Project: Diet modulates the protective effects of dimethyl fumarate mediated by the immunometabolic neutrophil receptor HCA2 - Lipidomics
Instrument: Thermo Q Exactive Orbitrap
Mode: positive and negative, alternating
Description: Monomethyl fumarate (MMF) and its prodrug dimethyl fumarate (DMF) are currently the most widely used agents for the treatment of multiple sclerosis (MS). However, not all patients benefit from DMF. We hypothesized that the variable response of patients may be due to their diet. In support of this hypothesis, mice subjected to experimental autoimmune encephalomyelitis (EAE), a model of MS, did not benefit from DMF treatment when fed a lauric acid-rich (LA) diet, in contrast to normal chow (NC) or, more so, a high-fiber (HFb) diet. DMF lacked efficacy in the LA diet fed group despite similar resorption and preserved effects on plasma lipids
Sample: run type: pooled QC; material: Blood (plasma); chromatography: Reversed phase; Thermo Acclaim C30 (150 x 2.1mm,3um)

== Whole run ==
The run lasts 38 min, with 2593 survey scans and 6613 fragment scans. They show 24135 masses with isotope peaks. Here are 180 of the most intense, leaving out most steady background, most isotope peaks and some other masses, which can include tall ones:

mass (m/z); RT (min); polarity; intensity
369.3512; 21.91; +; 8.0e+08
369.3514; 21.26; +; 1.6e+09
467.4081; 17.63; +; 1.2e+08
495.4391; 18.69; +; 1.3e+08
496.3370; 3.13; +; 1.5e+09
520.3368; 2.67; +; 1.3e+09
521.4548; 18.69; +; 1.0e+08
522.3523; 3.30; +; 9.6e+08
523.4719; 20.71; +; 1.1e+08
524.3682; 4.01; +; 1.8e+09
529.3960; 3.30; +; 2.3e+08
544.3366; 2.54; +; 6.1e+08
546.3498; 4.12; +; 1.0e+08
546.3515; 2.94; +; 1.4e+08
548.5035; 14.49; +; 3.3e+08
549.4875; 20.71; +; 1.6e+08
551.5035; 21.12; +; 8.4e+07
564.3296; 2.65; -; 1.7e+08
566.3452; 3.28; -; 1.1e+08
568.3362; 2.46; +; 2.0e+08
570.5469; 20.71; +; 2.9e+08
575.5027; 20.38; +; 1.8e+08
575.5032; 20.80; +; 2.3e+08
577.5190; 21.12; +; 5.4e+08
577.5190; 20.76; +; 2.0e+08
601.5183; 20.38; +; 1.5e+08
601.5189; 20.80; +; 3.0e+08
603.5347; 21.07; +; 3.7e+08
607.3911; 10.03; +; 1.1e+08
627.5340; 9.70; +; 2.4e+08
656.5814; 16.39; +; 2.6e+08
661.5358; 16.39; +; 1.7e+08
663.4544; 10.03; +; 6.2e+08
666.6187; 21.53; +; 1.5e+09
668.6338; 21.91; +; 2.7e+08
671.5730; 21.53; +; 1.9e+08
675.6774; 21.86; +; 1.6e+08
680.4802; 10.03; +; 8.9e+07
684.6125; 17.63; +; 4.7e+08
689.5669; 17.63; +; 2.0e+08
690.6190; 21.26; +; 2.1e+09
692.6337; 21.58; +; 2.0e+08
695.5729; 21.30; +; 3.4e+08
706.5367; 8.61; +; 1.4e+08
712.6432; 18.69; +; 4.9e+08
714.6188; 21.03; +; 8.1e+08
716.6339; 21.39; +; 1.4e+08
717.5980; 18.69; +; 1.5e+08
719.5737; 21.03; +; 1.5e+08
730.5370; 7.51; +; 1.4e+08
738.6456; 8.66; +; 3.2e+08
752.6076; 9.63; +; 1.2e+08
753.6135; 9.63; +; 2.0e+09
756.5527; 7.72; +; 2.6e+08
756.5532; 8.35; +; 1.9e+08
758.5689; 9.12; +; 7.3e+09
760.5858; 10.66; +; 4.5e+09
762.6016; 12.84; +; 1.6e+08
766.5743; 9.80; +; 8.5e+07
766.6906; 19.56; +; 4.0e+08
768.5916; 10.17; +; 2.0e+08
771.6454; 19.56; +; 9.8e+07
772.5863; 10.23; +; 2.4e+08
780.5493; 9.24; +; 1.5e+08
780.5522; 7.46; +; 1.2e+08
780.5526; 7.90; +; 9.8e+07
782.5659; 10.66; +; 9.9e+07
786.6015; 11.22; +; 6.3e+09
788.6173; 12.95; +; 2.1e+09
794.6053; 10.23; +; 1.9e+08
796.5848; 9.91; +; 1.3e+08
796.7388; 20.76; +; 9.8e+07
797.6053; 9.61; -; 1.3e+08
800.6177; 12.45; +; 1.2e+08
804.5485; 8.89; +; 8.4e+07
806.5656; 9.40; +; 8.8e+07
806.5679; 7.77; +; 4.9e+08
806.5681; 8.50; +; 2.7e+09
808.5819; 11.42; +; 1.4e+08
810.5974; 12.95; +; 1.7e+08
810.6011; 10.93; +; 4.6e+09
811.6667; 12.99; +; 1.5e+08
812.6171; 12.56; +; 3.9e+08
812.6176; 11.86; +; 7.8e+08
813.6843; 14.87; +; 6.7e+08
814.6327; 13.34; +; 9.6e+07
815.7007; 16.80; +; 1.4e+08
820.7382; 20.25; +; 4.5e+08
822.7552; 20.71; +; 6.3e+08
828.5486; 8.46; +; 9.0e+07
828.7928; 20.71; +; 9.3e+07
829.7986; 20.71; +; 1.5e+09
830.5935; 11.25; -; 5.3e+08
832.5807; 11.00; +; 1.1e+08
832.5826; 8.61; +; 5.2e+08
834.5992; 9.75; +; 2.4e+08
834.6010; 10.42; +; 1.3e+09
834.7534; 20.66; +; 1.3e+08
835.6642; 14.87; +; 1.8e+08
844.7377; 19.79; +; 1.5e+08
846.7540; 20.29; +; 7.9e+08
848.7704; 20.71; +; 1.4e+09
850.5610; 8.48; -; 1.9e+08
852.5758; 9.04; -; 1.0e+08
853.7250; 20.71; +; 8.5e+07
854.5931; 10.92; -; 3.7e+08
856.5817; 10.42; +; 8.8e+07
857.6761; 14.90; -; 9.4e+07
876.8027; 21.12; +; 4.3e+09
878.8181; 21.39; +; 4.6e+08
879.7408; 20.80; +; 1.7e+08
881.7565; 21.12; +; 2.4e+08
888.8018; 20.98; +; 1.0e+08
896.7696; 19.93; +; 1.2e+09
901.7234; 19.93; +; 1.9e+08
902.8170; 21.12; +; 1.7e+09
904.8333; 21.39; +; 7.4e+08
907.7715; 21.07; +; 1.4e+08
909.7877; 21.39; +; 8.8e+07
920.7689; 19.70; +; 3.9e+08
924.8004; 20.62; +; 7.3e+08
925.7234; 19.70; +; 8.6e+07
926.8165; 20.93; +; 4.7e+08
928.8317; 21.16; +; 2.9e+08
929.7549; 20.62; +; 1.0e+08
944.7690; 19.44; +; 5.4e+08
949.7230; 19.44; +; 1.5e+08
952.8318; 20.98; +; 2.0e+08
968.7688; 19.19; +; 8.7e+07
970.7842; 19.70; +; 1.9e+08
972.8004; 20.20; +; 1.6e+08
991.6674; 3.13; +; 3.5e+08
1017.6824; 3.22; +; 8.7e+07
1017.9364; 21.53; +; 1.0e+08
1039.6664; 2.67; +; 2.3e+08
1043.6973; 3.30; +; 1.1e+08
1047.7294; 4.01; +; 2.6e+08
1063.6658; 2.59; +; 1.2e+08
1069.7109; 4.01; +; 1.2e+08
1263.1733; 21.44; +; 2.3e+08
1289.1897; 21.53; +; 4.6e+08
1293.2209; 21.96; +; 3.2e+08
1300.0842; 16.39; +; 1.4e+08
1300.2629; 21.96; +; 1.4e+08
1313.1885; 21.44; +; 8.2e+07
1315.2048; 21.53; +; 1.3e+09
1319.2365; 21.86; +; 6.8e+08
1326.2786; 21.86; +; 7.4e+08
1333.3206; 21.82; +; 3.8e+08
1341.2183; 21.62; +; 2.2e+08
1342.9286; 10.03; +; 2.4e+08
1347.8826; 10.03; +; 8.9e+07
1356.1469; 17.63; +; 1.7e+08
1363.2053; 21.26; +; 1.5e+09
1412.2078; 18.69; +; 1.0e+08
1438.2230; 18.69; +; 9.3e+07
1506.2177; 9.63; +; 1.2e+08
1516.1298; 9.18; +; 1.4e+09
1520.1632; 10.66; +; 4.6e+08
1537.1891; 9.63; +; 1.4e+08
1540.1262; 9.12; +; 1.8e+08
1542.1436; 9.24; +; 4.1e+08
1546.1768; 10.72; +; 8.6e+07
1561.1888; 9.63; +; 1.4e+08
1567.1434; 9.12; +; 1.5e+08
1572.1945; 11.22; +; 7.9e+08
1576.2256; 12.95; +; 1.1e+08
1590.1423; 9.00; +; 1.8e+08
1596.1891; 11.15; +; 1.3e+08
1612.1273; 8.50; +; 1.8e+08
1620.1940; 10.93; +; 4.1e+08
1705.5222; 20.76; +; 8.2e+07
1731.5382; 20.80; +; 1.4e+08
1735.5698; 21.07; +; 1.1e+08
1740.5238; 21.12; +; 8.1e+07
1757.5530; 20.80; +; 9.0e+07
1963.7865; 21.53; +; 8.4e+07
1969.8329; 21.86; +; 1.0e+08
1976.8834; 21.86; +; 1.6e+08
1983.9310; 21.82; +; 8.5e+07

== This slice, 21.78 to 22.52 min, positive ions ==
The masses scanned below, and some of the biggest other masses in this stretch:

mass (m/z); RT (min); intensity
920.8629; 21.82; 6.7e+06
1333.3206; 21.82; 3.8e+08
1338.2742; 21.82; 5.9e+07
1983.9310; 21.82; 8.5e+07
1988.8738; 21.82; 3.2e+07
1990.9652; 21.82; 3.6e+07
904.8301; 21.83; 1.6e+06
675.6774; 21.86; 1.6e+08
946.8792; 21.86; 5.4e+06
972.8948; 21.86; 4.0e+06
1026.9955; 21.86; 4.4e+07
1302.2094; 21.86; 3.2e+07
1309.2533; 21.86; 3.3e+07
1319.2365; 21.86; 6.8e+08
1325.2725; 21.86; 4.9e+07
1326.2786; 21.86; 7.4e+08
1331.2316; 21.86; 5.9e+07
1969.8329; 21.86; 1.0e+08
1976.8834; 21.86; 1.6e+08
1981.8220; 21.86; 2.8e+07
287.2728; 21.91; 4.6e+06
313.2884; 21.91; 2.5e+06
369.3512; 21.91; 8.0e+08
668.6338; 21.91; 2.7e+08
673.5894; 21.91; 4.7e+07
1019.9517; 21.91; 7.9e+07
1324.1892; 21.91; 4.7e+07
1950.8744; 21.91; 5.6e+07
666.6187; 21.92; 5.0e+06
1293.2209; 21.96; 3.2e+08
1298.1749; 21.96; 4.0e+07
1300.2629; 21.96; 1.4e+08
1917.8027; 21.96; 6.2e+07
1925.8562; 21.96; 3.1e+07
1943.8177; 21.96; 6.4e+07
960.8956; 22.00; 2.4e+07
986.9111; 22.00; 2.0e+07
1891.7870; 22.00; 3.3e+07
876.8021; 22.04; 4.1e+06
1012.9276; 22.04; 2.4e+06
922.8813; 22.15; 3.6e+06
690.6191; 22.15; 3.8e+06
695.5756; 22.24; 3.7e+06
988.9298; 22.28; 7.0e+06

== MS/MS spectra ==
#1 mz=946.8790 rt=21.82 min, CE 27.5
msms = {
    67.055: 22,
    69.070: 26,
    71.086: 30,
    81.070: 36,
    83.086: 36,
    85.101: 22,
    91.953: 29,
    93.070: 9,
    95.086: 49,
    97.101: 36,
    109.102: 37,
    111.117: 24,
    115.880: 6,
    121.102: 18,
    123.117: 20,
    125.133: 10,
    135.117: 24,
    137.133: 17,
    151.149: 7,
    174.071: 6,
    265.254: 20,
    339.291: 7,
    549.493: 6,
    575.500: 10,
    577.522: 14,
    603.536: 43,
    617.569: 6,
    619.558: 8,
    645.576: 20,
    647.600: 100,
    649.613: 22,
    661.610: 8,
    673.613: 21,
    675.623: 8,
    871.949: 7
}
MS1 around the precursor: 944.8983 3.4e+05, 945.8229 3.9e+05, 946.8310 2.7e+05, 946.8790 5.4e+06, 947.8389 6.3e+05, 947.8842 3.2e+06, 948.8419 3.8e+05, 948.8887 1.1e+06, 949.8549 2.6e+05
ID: [M+NH4]+ of TG 57:2, C60H112O6 (rule-based lipid annotation).
Fragment ions:
67.055 C5H7+
69.070 C5H9+
71.086 C5H11+
81.070 C6H9+
83.086 C6H11+
85.101 C6H13+
93.070 C7H9+
95.086 C7H11+
97.101 C7H13+
109.102 C8H13+
111.117 C8H15+
121.102 C9H13+
123.117 C9H15+
125.133 C9H17+
135.117 C10H15+
137.133 C10H17+
151.149 C11H19+
265.254 C18H33O+
339.291 C21H39O3+
549.493 C35H65O4+
577.522 C37H69O4+
603.536 C39H71O4+
617.569 C37H77O6+
647.600 C42H79O4+
649.613 C42H81O4+
661.610 C43H81O4+
673.613 C44H81O4+

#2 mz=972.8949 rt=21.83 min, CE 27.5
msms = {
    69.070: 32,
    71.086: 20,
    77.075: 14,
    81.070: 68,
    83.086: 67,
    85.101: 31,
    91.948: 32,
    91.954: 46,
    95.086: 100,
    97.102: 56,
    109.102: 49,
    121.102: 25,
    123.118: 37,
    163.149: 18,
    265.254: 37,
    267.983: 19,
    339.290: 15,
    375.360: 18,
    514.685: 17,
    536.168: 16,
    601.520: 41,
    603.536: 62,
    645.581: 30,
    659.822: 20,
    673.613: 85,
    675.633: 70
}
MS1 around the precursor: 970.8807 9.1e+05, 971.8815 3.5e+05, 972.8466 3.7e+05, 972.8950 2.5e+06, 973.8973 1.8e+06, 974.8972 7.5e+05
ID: [M+NH4]+ of TG 59:3, C62H114O6 (rule-based lipid annotation).
Fragment ions:
69.070 C5H9+
71.086 C5H11+
81.070 C6H9+
83.086 C6H11+
85.101 C6H13+
95.086 C7H11+
97.102 C7H13+
109.102 C8H13+
121.102 C9H13+
123.118 C9H15+
163.149 C12H19+
265.254 C18H33O+
339.290 C21H39O3+
601.520 C39H69O4+
603.536 C39H71O4+
645.581 C42H77O4+
673.613 C44H81O4+
675.633 C44H83O4+

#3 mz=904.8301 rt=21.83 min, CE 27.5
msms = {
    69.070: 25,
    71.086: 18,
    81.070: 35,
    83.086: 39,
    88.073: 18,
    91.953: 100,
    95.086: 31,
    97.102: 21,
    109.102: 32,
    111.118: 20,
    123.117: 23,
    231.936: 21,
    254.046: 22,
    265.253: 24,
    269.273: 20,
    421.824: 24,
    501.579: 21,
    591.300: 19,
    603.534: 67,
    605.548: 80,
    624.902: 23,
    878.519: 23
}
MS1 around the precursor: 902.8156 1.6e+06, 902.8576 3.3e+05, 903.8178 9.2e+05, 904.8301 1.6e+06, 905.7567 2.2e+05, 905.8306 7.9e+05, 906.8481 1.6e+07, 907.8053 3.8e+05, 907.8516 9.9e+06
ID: Ion formula C57H110NO6+; adduct and structure open. (p = 1.00). Class: Glycerolipids.
Fragment ions:
69.070 C5H9+
71.086 C5H11+
81.070 C6H9+
83.086 C6H11+
95.086 C7H11+
97.102 C7H13+
109.102 C8H13+
111.118 C8H15+
123.117 C9H15+
265.253 C18H33O+
603.534 C39H71O4+
605.548 C39H73O4+

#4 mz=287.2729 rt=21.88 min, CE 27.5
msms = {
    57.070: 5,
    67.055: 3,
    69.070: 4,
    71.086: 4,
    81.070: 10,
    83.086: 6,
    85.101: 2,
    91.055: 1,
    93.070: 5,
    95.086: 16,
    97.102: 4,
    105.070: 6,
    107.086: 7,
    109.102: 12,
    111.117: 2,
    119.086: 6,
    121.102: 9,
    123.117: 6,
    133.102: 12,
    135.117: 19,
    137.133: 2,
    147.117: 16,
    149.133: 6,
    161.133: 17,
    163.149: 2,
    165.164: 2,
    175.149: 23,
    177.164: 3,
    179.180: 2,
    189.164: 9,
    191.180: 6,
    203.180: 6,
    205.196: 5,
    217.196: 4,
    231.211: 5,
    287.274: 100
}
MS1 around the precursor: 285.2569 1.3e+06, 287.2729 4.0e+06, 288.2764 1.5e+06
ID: Ion formula C21H35+; adduct and structure open. (p = 0.99).
Fragment ions:
57.070 C4H9+
67.055 C5H7+
69.070 C5H9+
71.086 C5H11+
81.070 C6H9+
83.086 C6H11+
85.101 C6H13+
91.055 C7H7+ (loss of C14H28)
93.070 C7H9+ (loss of C14H26)
95.086 C7H11+ (loss of C14H24)
97.102 C7H13+ (loss of C14H22)
105.070 C8H9+ (loss of C13H26)
107.086 C8H11+ (loss of C13H24)
109.102 C8H13+ (loss of C13H22)
111.117 C8H15+ (loss of C13H20)
119.086 C9H11+ (loss of C12H24)
121.102 C9H13+ (loss of C12H22)
123.117 C9H15+ (loss of C12H20)
133.102 C10H13+ (loss of C11H22)
135.117 C10H15+ (loss of C11H20)
137.133 C10H17+ (loss of C11H18)
147.117 C11H15+ (loss of C10H20)
149.133 C11H17+ (loss of C10H18)
161.133 C12H17+ (loss of C9H18)
163.149 C12H19+ (loss of C9H16)
165.164 C12H21+ (loss of C9H14)
175.149 C13H19+ (loss of C8H16)
177.164 C13H21+ (loss of C8H14)
179.180 C13H23+ (loss of C8H12)
189.164 C14H21+ (loss of C7H14)
191.180 C14H23+ (loss of C7H12)
203.180 C15H23+ (loss of C6H12)
205.196 C15H25+ (loss of C6H10)
217.196 C16H25+ (loss of C5H10)
231.211 C17H27+ (loss of C4H8)
287.274 precursor

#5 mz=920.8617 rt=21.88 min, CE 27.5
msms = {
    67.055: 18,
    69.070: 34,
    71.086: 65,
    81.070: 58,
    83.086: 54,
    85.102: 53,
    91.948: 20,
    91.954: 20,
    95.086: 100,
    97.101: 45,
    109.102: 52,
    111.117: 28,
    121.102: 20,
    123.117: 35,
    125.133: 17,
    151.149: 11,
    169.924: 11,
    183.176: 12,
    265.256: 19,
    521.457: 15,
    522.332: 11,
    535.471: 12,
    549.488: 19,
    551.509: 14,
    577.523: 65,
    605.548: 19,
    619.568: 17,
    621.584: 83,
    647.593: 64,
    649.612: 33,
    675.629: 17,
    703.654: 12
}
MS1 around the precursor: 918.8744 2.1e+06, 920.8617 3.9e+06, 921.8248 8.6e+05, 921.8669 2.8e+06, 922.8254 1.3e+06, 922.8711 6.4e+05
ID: Level 3: TG 55:1 | C58H110O6 | [M+NH4]+.
Fragment ions:
67.055 C5H7+
69.070 C5H9+
71.086 C5H11+
81.070 C6H9+
83.086 C6H11+
85.102 C6H13+
95.086 C7H11+
97.101 C7H13+
109.102 C8H13+
111.117 C8H15+
121.102 C9H13+
123.117 C9H15+
125.133 C9H17+
151.149 C11H19+
183.176 C12H23O+
265.256 C18H33O+
521.457 C33H61O4+
535.471 C34H63O4+
549.488 C35H65O4+
551.509 C35H67O4+
577.523 C37H69O4+
605.548 C39H73O4+
619.568 C40H75O4+
621.584 C40H77O4+
649.612 C42H81O4+
675.629 C44H83O4+

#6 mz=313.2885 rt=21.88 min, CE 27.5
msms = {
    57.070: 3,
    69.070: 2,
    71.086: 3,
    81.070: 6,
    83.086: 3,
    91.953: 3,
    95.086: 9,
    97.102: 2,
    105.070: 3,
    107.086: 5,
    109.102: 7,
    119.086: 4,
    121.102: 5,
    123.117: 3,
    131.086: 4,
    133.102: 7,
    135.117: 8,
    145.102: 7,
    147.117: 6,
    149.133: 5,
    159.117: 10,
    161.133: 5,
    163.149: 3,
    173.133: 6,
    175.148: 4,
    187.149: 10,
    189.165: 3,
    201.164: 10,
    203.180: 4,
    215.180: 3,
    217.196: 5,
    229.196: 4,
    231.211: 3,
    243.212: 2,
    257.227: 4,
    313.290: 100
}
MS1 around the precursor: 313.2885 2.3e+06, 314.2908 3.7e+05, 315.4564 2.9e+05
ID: Ion formula C23H37+; adduct and structure open. (p = 0.90).
Fragment ions:
57.070 C4H9+
69.070 C5H9+
71.086 C5H11+
81.070 C6H9+
83.086 C6H11+
95.086 C7H11+
97.102 C7H13+
105.070 C8H9+
107.086 C8H11+
109.102 C8H13+
119.086 C9H11+ (loss of C14H26)
121.102 C9H13+ (loss of C14H24)
123.117 C9H15+ (loss of C14H22)
131.086 C10H11+ (loss of C13H26)
133.102 C10H13+ (loss of C13H24)
135.117 C10H15+ (loss of C13H22)
145.102 C11H13+ (loss of C12H24)
147.117 C11H15+ (loss of C12H22)
149.133 C11H17+ (loss of C12H20)
159.117 C12H15+ (loss of C11H22)
161.133 C12H17+ (loss of C11H20)
163.149 C12H19+ (loss of C11H18)
173.133 C13H17+ (loss of C10H20)
175.148 C13H19+ (loss of C10H18)
187.149 C14H19+ (loss of C9H18)
189.165 C14H21+ (loss of C9H16)
201.164 C15H21+ (loss of C8H16)
203.180 C15H23+ (loss of C8H14)
215.180 C16H23+ (loss of C7H14)
217.196 C16H25+ (loss of C7H12)
229.196 C17H25+ (loss of C6H12)
231.211 C17H27+ (loss of C6H10)
243.212 C18H27+ (loss of C5H10)
257.227 C19H29+ (loss of C4H8)
313.290 precursor

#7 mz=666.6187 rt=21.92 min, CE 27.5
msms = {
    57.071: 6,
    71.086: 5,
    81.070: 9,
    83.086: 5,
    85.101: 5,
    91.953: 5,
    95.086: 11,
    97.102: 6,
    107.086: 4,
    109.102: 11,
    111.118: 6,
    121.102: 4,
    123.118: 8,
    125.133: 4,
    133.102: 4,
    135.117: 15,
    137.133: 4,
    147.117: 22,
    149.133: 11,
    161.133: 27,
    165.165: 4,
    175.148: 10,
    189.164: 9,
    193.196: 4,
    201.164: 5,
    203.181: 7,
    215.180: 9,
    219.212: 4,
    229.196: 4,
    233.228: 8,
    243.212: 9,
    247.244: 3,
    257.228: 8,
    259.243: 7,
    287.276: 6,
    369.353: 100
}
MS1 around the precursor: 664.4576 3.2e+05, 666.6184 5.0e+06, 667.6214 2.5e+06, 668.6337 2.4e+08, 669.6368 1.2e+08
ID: CE 18:2, C45H76O2, [M+NH4]+; cholesteryl ester by its class-specific fragments.
Fragment ions:
57.071 C4H9+
71.086 C5H11+
81.070 C6H9+
83.086 C6H11+
85.101 C6H13+
95.086 C7H11+
97.102 C7H13+
109.102 C8H13+
111.118 C8H15+
121.102 C9H13+
123.118 C9H15+
135.117 C10H15+
147.117 C11H15+
149.133 C11H17+
161.133 C12H17+
175.148 C13H19+
189.164 C14H21+
201.164 C15H21+
203.181 C15H23+
215.180 C16H23+
219.212 C16H27+
229.196 C17H25+
233.228 C17H29+
243.212 C18H27+
257.228 C19H29+
259.243 C19H31+
287.276 C21H35+
369.353 C27H45+

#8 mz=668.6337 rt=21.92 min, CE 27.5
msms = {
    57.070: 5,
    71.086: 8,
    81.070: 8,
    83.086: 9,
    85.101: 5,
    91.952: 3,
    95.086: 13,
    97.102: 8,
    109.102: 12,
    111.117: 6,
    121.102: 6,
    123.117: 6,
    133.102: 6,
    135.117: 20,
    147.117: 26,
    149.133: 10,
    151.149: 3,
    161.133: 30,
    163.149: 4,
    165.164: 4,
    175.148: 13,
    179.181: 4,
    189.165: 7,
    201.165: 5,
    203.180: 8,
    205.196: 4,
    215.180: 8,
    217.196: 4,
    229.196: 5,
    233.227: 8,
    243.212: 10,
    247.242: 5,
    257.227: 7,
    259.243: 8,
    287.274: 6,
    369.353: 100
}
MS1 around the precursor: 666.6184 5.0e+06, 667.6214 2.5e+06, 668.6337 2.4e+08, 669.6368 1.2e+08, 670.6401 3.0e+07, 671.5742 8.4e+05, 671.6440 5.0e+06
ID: Level 3: CE 18:1 | C45H78O2 | [M+NH4]+. The chain is known only by its carbons and double bonds.
Fragment ions:
57.070 C4H9+
71.086 C5H11+
81.070 C6H9+
83.086 C6H11+
85.101 C6H13+
95.086 C7H11+
97.102 C7H13+
109.102 C8H13+
111.117 C8H15+
121.102 C9H13+
123.117 C9H15+
133.102 C10H13+
135.117 C10H15+
147.117 C11H15+
149.133 C11H17+
161.133 C12H17+
165.164 C12H21+
175.148 C13H19+
189.165 C14H21+
201.165 C15H21+
203.180 C15H23+
205.196 C15H25+
215.180 C16H23+
217.196 C16H25+
229.196 C17H25+
233.227 C17H29+
243.212 C18H27+
247.242 C18H31+
257.227 C19H29+
259.243 C19H31+
287.274 C21H35+
369.353 C27H45+

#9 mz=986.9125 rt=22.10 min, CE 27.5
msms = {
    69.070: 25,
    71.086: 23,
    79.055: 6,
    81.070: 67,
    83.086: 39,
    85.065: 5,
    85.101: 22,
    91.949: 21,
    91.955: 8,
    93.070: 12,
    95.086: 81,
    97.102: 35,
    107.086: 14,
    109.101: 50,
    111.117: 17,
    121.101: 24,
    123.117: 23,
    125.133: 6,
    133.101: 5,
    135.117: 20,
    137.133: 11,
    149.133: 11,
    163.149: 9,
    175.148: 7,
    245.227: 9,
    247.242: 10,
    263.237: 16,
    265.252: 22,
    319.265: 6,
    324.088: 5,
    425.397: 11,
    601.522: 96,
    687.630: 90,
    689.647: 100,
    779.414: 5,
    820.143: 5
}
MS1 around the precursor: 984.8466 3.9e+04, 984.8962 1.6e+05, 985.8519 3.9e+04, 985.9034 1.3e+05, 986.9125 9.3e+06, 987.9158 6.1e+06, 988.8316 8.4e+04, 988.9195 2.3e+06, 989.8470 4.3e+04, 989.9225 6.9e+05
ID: Level 3: TG 60:3 | C63H116O6 | [M+NH4]+.
Fragment ions:
69.070 C5H9+
71.086 C5H11+
79.055 C6H7+
81.070 C6H9+
83.086 C6H11+
85.065 C5H9O+
85.101 C6H13+
93.070 C7H9+
95.086 C7H11+
97.102 C7H13+
107.086 C8H11+
109.101 C8H13+
111.117 C8H15+
121.101 C9H13+
123.117 C9H15+
125.133 C9H17+
133.101 C10H13+
135.117 C10H15+
137.133 C10H17+
149.133 C11H17+
163.149 C12H19+
175.148 C13H19+
245.227 C18H29+
247.242 C18H31+
263.237 C18H31O+
265.252 C18H33O+
319.265 C21H35O2+
425.397 C27H53O3+
601.522 C39H69O4+
687.630 C45H83O4+
689.647 C45H85O4+

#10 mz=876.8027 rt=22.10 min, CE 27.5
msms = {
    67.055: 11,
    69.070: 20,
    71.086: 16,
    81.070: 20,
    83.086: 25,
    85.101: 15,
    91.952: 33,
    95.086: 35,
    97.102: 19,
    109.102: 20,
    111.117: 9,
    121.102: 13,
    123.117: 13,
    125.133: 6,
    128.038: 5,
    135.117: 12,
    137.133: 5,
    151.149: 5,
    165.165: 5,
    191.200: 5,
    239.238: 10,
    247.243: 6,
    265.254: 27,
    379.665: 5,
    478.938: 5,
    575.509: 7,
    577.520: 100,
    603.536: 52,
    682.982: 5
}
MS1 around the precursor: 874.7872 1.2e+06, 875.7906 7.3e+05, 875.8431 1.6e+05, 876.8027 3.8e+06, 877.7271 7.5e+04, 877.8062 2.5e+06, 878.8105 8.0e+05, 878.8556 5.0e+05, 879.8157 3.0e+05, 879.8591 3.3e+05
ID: Level 3: TG 52:2 | C55H102O6 | [M+NH4]+.
Fragment ions:
67.055 C5H7+
69.070 C5H9+
71.086 C5H11+
81.070 C6H9+
83.086 C6H11+
85.101 C6H13+
95.086 C7H11+
97.102 C7H13+
109.102 C8H13+
111.117 C8H15+
121.102 C9H13+
123.117 C9H15+
125.133 C9H17+
135.117 C10H15+
137.133 C10H17+
151.149 C11H19+
165.165 C12H21+
239.238 C16H31O+
247.243 C18H31+
265.254 C18H33O+
575.509 C37H67O4+
577.520 C37H69O4+
603.536 C39H71O4+

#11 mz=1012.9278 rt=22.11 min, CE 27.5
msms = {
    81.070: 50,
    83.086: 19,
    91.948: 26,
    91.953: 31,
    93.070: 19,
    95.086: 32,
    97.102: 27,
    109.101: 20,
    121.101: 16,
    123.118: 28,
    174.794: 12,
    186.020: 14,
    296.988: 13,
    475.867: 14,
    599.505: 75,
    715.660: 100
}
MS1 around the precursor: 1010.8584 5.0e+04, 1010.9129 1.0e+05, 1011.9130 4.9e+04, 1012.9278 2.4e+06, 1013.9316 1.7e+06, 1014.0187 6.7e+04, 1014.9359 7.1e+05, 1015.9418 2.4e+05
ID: triacylglycerol; TG 62:4; C65H118O6; [M+NH4]+.
Fragment ions:
81.070 C6H9+
83.086 C6H11+
93.070 C7H9+
95.086 C7H11+
97.102 C7H13+
109.101 C8H13+
121.101 C9H13+
123.118 C9H15+
599.505 C39H67O4+
715.660 C47H87O4+

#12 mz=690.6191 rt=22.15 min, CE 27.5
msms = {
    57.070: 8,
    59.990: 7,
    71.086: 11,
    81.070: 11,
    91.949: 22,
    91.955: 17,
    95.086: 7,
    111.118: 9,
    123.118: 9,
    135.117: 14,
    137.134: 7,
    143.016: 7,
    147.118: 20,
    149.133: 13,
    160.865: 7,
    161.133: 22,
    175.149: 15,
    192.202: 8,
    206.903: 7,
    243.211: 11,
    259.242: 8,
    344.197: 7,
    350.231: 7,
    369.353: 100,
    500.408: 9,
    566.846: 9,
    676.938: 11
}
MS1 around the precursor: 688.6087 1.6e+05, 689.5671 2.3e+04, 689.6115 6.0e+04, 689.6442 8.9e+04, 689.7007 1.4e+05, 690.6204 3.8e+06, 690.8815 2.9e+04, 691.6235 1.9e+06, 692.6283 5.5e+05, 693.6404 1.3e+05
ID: Fragments are those of a cholesteryl ester. Mass fits CE 20:4, C47H76O2, as [M+NH4]+.
Fragment ions:
57.070 C4H9+
71.086 C5H11+
81.070 C6H9+
95.086 C7H11+
111.118 C8H15+
123.118 C9H15+
135.117 C10H15+
137.134 C10H17+
147.118 C11H15+
149.133 C11H17+
161.133 C12H17+
175.149 C13H19+
243.211 C18H27+
259.242 C19H31+
369.353 C27H45+

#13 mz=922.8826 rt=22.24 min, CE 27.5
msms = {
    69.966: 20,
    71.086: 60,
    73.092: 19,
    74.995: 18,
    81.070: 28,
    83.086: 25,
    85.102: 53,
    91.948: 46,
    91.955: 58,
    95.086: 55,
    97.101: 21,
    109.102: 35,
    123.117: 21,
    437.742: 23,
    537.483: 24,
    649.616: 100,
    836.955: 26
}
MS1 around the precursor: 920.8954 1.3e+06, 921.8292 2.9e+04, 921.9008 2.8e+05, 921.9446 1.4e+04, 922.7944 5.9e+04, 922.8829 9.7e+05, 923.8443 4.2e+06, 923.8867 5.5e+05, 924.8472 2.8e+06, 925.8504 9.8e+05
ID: Ion formula probably C58H116NO6+.
Fragment ions:
71.086 C5H11+
81.070 C6H9+
83.086 C6H11+
85.102 C6H13+
95.086 C7H11+
97.101 C7H13+
109.102 C8H13+
123.117 C9H15+
649.616 C42H81O4+

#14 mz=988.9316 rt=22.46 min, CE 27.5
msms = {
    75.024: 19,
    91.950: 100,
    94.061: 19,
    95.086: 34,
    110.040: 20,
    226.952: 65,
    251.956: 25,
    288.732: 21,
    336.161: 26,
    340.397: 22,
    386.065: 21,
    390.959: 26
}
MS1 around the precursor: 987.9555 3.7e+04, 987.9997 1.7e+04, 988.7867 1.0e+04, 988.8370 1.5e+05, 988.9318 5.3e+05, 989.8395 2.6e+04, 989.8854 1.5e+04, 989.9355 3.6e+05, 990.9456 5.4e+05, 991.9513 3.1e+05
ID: Ion formula probably C63H122NO6+. A better scan would help confirm this. Some main peaks are unassigned, so the spectrum may be mixed.

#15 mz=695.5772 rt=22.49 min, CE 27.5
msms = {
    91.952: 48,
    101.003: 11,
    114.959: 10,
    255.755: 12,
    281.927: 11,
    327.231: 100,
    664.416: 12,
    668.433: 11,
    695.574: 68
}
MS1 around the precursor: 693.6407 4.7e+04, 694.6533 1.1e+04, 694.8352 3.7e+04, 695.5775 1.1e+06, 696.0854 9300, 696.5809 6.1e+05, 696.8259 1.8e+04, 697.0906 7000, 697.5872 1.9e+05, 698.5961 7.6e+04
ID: Ion formula probably C47H76NaO2+. Another ion of the same compound would help confirm this.

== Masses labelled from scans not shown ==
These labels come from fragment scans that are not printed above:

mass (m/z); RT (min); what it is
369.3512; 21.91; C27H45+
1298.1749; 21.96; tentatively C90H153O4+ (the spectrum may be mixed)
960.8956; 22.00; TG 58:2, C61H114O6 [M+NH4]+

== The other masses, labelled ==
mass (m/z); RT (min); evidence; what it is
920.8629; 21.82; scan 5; TG 55:1, C58H110O6 [M+NH4]+
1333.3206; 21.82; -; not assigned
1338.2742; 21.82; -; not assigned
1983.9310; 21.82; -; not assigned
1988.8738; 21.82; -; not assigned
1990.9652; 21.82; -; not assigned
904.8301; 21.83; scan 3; C57H110NO6+
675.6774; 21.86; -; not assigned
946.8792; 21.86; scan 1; TG 57:2, C60H112O6 [M+NH4]+
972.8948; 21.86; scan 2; TG 59:3, C62H114O6 [M+NH4]+
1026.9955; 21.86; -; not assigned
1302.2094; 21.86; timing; probably [2M+H]+ of the molecule that gives 668.6338 (CE 18:1)
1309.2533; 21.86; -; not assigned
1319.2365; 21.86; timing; probably [2M+NH4]+ of the molecule that gives 668.6338 (CE 18:1)
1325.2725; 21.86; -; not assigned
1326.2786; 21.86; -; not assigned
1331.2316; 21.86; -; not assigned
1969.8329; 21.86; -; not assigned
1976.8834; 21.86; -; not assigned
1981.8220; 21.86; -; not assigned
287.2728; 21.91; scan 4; C21H35+
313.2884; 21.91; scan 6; C23H37+
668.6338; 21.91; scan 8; CE 18:1, C45H78O2 [M+NH4]+
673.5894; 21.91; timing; probably [M+Na]+ of the molecule that gives 668.6338 (CE 18:1)
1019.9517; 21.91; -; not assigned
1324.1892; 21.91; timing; probably [2M+Na]+ of the molecule that gives 668.6338 (CE 18:1)
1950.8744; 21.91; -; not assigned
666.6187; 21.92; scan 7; CE 18:2, C45H76O2 [M+NH4]+
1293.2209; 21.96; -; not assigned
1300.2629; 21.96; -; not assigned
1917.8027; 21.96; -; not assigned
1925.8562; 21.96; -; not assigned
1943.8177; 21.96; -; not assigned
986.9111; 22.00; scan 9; TG 60:3, C63H116O6 [M+NH4]+
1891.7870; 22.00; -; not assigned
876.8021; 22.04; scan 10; TG 52:2, C55H102O6 [M+NH4]+
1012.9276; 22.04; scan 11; TG 62:4, C65H118O6 [M+NH4]+
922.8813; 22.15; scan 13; tentatively C58H116NO6+
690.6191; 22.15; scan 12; CE 20:4, C47H76O2 [M+NH4]+
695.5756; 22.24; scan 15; tentatively C47H76NaO2+
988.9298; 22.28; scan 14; tentatively C63H122NO6+ (the spectrum may be mixed)

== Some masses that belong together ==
- At 21.91 min, 5 masses probably come from one molecule, CE 18:1 (C45H78O2): 668.6338 [M+NH4]+, 673.5894 [M+Na]+, 1302.2094 [2M+H]+, 1324.1892 [2M+Na]+ and 1319.2365 [2M+NH4]+.